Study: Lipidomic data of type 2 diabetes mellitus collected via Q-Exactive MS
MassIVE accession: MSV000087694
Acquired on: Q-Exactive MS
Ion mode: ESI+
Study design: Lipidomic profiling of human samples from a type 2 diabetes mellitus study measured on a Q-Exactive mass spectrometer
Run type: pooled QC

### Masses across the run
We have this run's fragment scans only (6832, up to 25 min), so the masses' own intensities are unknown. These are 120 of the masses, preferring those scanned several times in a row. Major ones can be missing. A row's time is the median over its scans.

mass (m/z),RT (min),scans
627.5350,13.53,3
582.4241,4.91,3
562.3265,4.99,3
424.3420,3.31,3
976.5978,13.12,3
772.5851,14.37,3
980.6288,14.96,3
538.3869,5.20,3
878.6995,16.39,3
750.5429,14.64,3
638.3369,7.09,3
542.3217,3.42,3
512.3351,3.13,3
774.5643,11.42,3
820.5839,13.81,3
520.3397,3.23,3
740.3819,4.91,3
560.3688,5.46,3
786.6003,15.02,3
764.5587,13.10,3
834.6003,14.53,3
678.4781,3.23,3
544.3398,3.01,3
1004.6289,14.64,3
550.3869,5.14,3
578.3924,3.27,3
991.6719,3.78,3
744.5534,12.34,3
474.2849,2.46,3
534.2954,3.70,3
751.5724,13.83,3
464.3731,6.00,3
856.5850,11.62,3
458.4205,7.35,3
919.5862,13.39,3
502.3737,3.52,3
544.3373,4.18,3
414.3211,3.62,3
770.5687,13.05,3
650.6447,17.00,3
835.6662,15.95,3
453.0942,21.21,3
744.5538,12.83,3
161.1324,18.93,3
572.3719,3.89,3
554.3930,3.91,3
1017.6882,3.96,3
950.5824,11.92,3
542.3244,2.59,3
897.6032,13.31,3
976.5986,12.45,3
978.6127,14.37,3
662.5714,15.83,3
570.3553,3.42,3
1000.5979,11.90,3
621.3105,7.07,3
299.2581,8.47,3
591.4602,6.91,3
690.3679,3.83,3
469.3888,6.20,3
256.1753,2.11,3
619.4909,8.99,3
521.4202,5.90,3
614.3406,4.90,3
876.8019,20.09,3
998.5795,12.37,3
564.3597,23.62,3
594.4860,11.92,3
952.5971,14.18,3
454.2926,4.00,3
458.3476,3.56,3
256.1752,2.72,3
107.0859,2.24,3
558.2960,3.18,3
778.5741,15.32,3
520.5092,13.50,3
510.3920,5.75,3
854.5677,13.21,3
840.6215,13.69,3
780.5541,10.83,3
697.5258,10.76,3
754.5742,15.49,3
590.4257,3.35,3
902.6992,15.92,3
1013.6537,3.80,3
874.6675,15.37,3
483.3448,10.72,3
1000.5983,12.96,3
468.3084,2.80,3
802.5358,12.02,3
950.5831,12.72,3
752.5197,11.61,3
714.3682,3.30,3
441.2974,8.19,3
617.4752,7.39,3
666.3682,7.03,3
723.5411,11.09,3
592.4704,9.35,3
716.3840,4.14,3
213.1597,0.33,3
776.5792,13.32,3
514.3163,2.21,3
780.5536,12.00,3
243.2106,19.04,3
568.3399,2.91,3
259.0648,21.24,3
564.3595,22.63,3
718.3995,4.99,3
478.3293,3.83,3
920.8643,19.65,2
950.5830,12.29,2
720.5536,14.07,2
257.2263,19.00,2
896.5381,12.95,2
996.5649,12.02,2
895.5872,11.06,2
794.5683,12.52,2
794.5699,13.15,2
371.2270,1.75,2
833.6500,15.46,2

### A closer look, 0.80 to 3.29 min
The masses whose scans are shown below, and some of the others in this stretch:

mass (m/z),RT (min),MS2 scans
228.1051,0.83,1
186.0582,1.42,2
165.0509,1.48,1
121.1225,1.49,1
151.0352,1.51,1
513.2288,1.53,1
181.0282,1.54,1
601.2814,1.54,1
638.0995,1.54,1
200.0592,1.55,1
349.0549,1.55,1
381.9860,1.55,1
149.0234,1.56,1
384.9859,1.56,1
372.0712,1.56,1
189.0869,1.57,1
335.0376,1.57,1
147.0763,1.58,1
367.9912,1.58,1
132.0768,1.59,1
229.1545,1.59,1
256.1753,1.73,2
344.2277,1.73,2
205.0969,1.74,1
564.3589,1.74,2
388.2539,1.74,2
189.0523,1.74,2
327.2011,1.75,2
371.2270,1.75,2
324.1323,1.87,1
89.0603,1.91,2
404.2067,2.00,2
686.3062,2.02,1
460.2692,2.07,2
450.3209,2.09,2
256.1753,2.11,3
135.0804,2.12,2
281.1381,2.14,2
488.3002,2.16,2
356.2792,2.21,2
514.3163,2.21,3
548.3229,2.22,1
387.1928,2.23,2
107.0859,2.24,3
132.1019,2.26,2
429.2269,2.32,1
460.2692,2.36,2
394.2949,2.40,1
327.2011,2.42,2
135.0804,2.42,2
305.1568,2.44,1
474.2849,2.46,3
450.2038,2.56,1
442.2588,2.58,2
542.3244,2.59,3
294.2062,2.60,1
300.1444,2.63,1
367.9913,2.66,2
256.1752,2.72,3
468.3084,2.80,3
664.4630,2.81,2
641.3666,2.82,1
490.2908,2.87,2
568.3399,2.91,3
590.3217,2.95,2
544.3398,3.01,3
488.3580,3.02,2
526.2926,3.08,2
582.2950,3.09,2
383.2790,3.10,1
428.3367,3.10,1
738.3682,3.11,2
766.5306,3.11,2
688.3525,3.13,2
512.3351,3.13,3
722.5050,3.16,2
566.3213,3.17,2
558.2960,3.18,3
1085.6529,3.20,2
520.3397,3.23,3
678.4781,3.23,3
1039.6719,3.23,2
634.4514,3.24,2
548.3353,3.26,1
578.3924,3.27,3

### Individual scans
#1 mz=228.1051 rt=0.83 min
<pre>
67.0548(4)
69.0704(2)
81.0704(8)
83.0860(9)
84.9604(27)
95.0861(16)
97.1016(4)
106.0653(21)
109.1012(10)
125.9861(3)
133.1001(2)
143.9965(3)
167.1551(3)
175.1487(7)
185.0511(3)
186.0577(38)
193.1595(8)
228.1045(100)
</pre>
Mass differences fit C3H6 to 186.0577. By mass alone: 109.1012 C8H13+, 106.0653 C7H8N+, 97.1016 C7H13+, 95.0861 C7H11+, 83.0860 C6H11+, 81.0704 C6H9+, 69.0704 C5H9+, 67.0548 C5H7+. No formula scored well. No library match.

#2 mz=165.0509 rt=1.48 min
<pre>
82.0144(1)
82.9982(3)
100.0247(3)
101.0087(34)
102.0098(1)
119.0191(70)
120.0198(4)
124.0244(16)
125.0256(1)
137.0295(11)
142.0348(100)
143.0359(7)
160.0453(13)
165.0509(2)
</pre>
Likely magnesium adduct ion: MgC6H9N2O2+. Estimated probability 0.94.

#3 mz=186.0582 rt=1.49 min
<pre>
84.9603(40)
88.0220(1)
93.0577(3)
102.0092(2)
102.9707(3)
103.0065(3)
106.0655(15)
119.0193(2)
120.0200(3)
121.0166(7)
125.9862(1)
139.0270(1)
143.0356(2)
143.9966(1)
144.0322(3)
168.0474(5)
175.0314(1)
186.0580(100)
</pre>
Tentative composition C8H12NO2S+. The call may need more than this one scan.

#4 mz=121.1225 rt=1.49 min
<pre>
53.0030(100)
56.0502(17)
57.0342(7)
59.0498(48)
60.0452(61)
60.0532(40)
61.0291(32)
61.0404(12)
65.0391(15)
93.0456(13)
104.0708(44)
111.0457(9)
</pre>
No formula scored well. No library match.

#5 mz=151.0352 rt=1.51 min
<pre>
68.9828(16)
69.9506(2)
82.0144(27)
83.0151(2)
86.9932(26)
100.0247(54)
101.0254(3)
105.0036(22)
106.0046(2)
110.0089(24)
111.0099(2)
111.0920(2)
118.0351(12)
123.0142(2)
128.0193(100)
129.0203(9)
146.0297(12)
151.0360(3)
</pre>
Likely magnesium adduct ion: MgC5H7N2O2+. Estimated probability 0.79.

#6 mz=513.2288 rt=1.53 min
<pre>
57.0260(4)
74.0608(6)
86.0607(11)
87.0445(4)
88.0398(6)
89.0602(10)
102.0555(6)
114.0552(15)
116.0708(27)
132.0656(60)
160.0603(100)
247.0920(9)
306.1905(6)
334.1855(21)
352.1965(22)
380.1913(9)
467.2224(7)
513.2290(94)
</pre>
Tentative composition C20H37N2O13+. Estimated probability 0.63.
Peak assignments:
  74.0608 = C3H8NO+
  86.0607 = C4H8NO+
  87.0445 = C4H7O2+
  88.0398 = C3H6NO2+
  89.0602 = C4H9O2+
  102.0555 = C4H8NO2+
  114.0552 = C5H8NO2+
  116.0708 = C5H10NO2+
  132.0656 = C5H10NO3+
  160.0603 = C6H10NO4+
  352.1965 = C15H30NO8+
  513.2290 = precursor

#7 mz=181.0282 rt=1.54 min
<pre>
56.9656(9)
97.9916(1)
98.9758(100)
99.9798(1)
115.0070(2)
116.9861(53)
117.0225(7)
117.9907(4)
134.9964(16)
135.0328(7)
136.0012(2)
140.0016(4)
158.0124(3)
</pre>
Reads as inorganic or metal-containing ion. Estimated probability 0.80.

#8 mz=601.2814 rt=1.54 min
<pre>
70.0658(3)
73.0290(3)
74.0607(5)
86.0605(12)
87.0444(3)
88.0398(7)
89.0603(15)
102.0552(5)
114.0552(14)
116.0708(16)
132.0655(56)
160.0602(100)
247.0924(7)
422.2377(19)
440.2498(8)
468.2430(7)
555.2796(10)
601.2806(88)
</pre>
By mass alone: 132.0655 C5H10NO3+, 116.0708 C5H10NO2+, 114.0552 C5H8NO2+, 102.0552 C4H8NO2+, 89.0603 C4H9O2+, 88.0398 C3H6NO2+, 86.0605 C4H8NO+. No formula scored well. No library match.

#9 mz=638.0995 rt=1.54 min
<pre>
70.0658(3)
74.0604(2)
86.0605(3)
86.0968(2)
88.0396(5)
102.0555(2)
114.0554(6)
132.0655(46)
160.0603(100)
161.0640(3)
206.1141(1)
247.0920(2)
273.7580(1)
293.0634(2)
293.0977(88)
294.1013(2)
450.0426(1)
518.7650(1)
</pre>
By mass alone: 132.0655 C5H10NO3+, 114.0554 C5H8NO2+, 88.0396 C3H6NO2+. No formula scored well. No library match.

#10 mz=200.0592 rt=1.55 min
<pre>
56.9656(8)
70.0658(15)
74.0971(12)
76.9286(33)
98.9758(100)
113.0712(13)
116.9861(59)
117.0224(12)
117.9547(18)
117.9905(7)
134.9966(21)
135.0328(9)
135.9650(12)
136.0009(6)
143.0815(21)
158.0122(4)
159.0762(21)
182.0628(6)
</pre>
Likely calcium adduct ion: CaC7H14NO3+. Estimated probability 0.56.

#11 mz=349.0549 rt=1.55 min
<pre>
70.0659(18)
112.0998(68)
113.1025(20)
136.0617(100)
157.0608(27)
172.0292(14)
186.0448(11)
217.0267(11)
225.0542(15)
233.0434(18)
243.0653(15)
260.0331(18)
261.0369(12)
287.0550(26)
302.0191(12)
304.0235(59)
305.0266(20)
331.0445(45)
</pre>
Mass differences fit H2O to 331.0445. By mass alone: 157.0608 C6H9N2O3+, 136.0617 C5H6N5+. Possible markers: 136.0617 (protonated adenine). No formula scored well. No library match.

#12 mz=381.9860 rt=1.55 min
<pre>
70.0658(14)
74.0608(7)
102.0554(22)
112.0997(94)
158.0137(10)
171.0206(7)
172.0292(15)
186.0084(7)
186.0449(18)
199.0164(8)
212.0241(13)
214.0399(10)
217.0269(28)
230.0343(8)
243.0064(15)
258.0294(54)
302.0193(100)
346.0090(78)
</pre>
Likely iron adduct ion: FeC13H12NO9+. Estimated probability 0.62.

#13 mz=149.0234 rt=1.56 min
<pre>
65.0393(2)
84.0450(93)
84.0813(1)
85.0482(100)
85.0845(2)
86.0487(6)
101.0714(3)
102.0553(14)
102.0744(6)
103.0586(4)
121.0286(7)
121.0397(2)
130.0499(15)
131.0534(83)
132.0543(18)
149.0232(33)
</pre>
The ion is C8H5O3+. Much of the strong signal is not assigned to this ion.

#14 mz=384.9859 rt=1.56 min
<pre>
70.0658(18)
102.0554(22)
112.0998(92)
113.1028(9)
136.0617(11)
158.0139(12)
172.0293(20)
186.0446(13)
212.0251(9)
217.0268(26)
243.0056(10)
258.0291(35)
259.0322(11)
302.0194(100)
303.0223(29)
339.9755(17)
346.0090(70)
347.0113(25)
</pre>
Likely iron adduct ion: FeC13H13O10+. Estimated probability 0.71.

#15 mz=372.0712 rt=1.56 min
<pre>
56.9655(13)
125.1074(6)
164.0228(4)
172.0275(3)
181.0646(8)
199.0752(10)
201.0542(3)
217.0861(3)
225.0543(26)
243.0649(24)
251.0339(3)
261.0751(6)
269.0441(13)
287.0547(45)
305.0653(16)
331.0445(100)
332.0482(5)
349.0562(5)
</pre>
Likely calcium adduct ion: CaC12H18N3O8+. Estimated probability 0.75.

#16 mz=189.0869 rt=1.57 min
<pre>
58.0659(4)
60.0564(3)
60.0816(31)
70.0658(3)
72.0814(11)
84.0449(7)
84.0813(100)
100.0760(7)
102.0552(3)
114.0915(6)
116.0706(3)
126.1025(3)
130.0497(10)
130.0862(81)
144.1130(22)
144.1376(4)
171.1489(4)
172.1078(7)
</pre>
Likely formula C7H12N2O4 ([M+H]+, ion C7H13N2O4+). Estimated probability 0.90.
Chance of each structure for C7H12N2O4 [M+H]+:
  Aceglutamide, CC(=O)NC(CCC(N)=O)C(=O)O (8%)
  2-(methyliminomethylamino)pentanedioic acid, CN=CNC(CCC(=O)O)C(=O)O (3%)
  none of these (89%)
Peak assignments:
  60.0816 = C3H10N+
  72.0814 = C4H10N+
  84.0449 = C4H6NO+
  84.0813 = C5H10N+
  100.0760 = C5H10NO+ loss of C2H3NO3
  114.0915 = C6H12NO+ loss of CHNO3
  130.0497 = C5H8NO3+ loss of C2H5NO
  130.0862 = C6H12NO2+ loss of CHNO2

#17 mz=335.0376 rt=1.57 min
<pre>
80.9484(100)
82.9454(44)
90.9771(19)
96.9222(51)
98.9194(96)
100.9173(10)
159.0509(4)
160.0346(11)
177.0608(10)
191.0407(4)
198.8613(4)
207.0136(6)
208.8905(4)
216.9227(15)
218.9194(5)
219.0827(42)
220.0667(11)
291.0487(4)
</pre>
Reads as inorganic or metal-containing ion. Estimated probability 0.65.

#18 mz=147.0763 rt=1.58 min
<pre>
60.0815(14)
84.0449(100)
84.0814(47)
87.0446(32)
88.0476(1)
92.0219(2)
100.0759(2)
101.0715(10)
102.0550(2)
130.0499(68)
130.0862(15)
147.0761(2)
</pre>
Likely Glutamine, NC(=O)CCC(N)C(=O)O (C5H10N2O3, [M+H]+). Estimated probability 0.88. Likely class: Carboxylic acids and derivatives.
Chance of each structure for C5H10N2O3 [M+H]+:
  Glutamine, NC(=O)CCC(N)C(=O)O (88%)
  none of these (12%)
Peak assignments:
  60.0815 = C3H10N+ loss of C2HNO3
  84.0449 = C4H6NO+ loss of CH5NO2
  87.0446 = C4H7O2+ loss of CH4N2O
  101.0715 = C4H9N2O+ loss of CH2O2
  130.0499 = C5H8NO3+ loss of NH3
  147.0761 = precursor

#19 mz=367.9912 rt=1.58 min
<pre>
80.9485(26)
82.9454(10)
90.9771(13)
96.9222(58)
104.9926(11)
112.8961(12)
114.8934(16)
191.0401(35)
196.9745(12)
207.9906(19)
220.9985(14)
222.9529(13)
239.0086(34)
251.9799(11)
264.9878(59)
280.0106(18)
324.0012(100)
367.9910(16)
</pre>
Likely iron adduct ion: FeC9H14NO11+. This scan alone may not settle the call. Estimated probability 0.80.

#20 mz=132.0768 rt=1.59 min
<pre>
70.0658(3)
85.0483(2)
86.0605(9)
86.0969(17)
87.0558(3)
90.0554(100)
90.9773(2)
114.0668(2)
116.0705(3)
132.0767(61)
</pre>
Likely Creatine, CN(CC(=O)O)C(=N)N (C4H9N3O2, [M+H]+). Estimated probability 0.89. Likely class: Carboxylic acids and derivatives.
Chance of each structure for C4H9N3O2 [M+H]+:
  Creatine, CN(CC(=O)O)C(=N)N (89%)
  none of these (11%)
Peak assignments:
  90.0554 = C3H8NO2+ loss of CH2N2
  132.0767 = precursor

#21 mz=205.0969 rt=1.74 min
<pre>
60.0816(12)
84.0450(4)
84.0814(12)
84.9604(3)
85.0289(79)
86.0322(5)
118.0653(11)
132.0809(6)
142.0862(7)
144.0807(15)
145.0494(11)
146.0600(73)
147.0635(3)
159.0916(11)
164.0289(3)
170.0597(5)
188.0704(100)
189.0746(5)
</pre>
Likely Tryptophan, NC(Cc1c[nH]c2ccccc12)C(=O)O (C11H12N2O2, [M+H]+). Estimated probability 0.81.
Chance of each structure for C11H12N2O2 [M+H]+:
  Tryptophan, NC(Cc1c[nH]c2ccccc12)C(=O)O (81%)
  none of these (19%)
Peak assignments:
  84.0814 = C5H10N+
  85.0289 = C4H5O2+
  118.0653 = C8H8N+ loss of C3H5NO2
  132.0809 = C9H10N+ loss of C2H3NO2
  144.0807 = C10H10N+ loss of CH3NO2
  146.0600 = C9H8NO+ loss of C2H5NO
  159.0916 = C10H11N2+ tryptophan immonium
  170.0597 = C11H8NO+ loss of H2O + NH3
  188.0704 = C11H10NO2+ loss of NH3

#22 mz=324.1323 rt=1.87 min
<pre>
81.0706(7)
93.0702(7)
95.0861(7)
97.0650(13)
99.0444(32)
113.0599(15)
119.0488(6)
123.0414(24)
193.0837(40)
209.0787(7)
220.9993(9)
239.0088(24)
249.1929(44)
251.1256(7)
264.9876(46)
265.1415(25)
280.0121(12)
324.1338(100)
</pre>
By mass alone: 113.0599 C6H9O2+, 99.0444 C5H7O2+, 97.0650 C6H9O+, 95.0861 C7H11+, 93.0702 C7H9+, 81.0706 C6H9+. No formula scored well. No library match.

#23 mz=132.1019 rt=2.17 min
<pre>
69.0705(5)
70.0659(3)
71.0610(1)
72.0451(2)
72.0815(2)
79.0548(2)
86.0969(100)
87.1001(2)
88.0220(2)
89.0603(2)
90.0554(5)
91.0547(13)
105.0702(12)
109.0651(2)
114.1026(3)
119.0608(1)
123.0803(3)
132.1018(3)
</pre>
Likely formula C6H13NO2 ([M+H]+, ion C6H14NO2+). Estimated probability 0.97.
Chance of each structure for C6H13NO2 [M+H]+:
  Leucine, CC(C)CC(N)C(=O)O (15%)
  Isoleucine, CCC(C)C(N)C(=O)O (4%)
  Norleucine, CCCCC(N)C(=O)O (4%)
  none of these (77%)
Peak assignments:
  69.0705 = C5H9+ loss of CH5NO2
  86.0969 = C5H12N+ loss of CH2O2
  90.0554 = C3H8NO2+ loss of C3H6
  132.1018 = precursor

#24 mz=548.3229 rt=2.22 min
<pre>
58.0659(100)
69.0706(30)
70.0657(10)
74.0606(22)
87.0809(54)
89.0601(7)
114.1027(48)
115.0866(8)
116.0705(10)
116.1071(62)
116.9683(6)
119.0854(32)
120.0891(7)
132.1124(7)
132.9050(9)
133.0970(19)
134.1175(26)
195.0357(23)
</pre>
By mass alone: 134.1175 C6H16NO2+, 133.0970 C5H13N2O2+, 119.0854 C9H11+, 116.1071 C6H14NO+, 116.0705 C5H10NO2+, 115.0866 C5H11N2O+, 114.1027 C5H12N3+, 89.0601 C4H9O2+, 87.0809 C5H11O+, 74.0606 C3H8NO+, 70.0657 C4H8N+. No formula scored well. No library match.

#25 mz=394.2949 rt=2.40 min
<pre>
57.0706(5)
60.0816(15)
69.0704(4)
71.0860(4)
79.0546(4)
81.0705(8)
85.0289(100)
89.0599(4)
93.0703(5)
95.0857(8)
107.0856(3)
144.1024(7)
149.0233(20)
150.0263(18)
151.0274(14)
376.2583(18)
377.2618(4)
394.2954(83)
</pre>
The ion is C23H40NO4+. Estimated probability 0.99. Likely class: Fatty Acyls.
Peak assignments:
  57.0706 = C4H9+
  60.0816 = C3H10N+
  69.0704 = C5H9+
  71.0860 = C5H11+
  81.0705 = C6H9+
  85.0289 = C4H5O2+
  93.0703 = C7H9+
  95.0857 = C7H11+
  144.1024 = C7H14NO2+
  149.0233 = C8H5O3+
  151.0274 = C7H5NO3+•
  394.2954 = precursor

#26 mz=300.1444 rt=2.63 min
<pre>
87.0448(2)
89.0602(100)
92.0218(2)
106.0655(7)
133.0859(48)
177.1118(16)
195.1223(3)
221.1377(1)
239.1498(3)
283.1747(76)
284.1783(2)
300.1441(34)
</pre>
Tentative composition C14H22NO6+. The call may need more than this one scan. Estimated probability 0.60.
Peak assignments:
  89.0602 = C4H9O2+
  106.0655 = C7H8N+
  133.0859 = C6H13O3+
  177.1118 = C8H17O4+
  300.1441 = precursor

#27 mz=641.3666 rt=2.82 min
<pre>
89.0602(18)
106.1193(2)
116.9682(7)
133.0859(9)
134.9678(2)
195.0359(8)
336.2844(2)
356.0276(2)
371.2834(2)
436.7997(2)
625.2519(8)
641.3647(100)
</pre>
Likely formula C32H58O10 ([M+K]+, ion C32H58KO10+). This ion alone may not settle the call. Estimated probability 0.92.
Peak assignments:
  89.0602 = C4H9O2+
  133.0859 = C6H13O3+
  641.3647 = precursor

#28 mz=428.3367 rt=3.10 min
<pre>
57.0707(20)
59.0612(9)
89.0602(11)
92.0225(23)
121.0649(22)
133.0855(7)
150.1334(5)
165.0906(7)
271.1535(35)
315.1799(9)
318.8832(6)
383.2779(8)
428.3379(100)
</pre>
Tentative composition C24H46NO5+. The call may need more than this one scan.

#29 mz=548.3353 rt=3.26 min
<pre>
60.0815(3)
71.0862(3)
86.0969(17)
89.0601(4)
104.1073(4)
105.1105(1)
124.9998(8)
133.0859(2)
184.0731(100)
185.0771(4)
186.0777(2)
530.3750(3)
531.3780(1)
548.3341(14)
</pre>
The ion is C27H51NO8P+. Estimated probability 0.94.
Peak assignments:
  86.0969 = C5H12N+
  124.9998 = C2H6O4P+
  184.0731 = C5H15NO4P+
  548.3341 = precursor

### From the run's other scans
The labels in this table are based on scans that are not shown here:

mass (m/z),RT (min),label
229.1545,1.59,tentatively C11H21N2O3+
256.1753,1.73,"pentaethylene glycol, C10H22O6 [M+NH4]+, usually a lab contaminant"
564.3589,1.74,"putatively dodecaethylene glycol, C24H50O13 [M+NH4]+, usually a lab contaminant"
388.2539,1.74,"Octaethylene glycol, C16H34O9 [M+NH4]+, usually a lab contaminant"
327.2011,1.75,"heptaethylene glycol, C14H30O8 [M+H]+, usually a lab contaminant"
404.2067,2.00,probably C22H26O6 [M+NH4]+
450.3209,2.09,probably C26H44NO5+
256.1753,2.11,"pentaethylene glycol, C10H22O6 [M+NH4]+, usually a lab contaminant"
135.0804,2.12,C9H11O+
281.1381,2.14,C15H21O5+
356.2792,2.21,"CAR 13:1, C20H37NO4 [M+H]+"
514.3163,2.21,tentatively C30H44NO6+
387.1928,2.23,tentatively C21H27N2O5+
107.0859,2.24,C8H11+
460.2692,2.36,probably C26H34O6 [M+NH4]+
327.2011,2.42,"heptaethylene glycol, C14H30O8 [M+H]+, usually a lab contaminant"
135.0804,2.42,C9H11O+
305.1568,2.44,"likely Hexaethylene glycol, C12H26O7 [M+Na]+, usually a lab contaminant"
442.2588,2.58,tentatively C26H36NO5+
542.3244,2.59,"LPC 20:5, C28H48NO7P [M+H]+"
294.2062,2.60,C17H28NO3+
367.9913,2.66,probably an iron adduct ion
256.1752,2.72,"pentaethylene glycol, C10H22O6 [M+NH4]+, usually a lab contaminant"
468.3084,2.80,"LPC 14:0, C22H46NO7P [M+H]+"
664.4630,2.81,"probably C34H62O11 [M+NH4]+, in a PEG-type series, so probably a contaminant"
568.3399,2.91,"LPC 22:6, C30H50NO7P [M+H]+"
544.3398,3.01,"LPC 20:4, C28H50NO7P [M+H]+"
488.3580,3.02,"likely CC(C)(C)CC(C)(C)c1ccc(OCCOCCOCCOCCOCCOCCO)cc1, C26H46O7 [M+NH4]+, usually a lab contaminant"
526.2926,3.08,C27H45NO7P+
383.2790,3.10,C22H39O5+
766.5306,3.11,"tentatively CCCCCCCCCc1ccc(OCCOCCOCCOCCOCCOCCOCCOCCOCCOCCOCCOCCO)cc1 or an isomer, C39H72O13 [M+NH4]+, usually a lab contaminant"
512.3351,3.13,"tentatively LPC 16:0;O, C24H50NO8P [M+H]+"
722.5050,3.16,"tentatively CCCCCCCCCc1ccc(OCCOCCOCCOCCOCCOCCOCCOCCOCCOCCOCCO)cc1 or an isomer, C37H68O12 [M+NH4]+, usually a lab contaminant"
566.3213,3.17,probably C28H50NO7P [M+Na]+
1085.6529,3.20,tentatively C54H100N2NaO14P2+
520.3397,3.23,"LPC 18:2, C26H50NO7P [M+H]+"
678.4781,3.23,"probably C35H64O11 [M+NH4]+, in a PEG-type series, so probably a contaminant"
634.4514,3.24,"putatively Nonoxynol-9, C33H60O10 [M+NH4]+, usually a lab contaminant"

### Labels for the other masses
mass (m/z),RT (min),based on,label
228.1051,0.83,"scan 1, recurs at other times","unlabelled (perhaps background, or a peak's tail)"
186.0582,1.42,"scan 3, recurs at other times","tentatively C8H12NO2S+ (perhaps background, or a peak's tail)"
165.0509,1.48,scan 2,probably a magnesium adduct ion
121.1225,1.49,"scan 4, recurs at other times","unlabelled (perhaps background, or a peak's tail)"
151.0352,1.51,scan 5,probably a magnesium adduct ion
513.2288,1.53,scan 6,tentatively C20H37N2O13+
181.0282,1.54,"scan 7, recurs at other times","probably an inorganic or metal-containing ion (perhaps background, or a peak's tail)"
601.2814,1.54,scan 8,unlabelled
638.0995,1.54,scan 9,unlabelled
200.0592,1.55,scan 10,probably a calcium adduct ion
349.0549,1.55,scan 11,unlabelled
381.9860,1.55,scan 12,probably an iron adduct ion
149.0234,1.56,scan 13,probably C8H5O3+ (the spectrum may be mixed)
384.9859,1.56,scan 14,probably an iron adduct ion
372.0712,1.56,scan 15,probably a calcium adduct ion
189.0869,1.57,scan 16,probably C7H12N2O4 [M+H]+
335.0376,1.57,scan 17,probably an inorganic or metal-containing ion
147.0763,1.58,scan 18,"likely Glutamine, C5H10N2O3 [M+H]+"
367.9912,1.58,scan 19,probably an iron adduct ion
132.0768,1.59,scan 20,"likely Creatine, C4H9N3O2 [M+H]+"
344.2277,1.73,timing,"probably [M+NH4]+ of the molecule that gives 327.2011 (heptaethylene glycol), usually a lab contaminant"
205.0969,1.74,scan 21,"likely Tryptophan, C11H12N2O2 [M+H]+"
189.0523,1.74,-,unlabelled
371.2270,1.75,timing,"probably [M+H]+ of the molecule that gives 388.2539 (Octaethylene glycol), usually a lab contaminant"
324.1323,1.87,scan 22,unlabelled
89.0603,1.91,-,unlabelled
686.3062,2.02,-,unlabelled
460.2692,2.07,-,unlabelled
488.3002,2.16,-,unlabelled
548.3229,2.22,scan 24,unlabelled
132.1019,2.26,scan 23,probably C6H13NO2 [M+H]+
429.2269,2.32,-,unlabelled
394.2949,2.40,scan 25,C23H40NO4+
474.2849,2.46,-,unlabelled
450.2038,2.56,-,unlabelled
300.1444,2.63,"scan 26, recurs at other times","tentatively C14H22NO6+ (perhaps background, or a peak's tail)"
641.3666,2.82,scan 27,probably C32H58O10 [M+K]+
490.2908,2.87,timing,probably [M+Na]+ of the molecule that gives 468.3084 (LPC 14:0)
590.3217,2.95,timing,probably [M+Na]+ of the molecule that gives 568.3399 (LPC 22:6)
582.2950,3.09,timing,probably [M+K]+ of the molecule that gives 566.3213 (C28H50NO7P)
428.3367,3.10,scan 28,tentatively C24H46NO5+
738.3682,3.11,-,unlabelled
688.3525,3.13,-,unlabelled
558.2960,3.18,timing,probably [M+K]+ of the molecule that gives 520.3397 (LPC 18:2)
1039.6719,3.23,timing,probably [2M+H]+ of the molecule that gives 520.3397 (LPC 18:2)
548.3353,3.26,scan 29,C27H51NO8P+
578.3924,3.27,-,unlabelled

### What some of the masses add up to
- At 1.74 min, 2 masses probably come from one molecule, Octaethylene glycol (C16H34O9), usually a lab contaminant: 388.2539 [M+NH4]+ and 371.2270 [M+H]+.
- At 1.75 min, 2 masses probably come from one molecule, heptaethylene glycol (C14H30O8), usually a lab contaminant: 327.2011 [M+H]+ and 344.2277 [M+NH4]+.
- At 2.80 min, 2 masses probably come from one molecule, LPC 14:0 (C22H46NO7P): 468.3084 [M+H]+ and 490.2908 [M+Na]+.
- At 2.91 min, 2 masses probably come from one molecule, LPC 22:6 (C30H50NO7P): 568.3399 [M+H]+ and 590.3217 [M+Na]+.
- At 3.17 min, 2 masses probably come from one molecule, C28H50NO7P: 566.3213 [M+Na]+ and 582.2950 [M+K]+.
- At 3.23 min, 3 masses probably come from one molecule, LPC 18:2 (C26H50NO7P): 520.3397 [M+H]+, 558.2960 [M+K]+ and 1039.6719 [2M+H]+.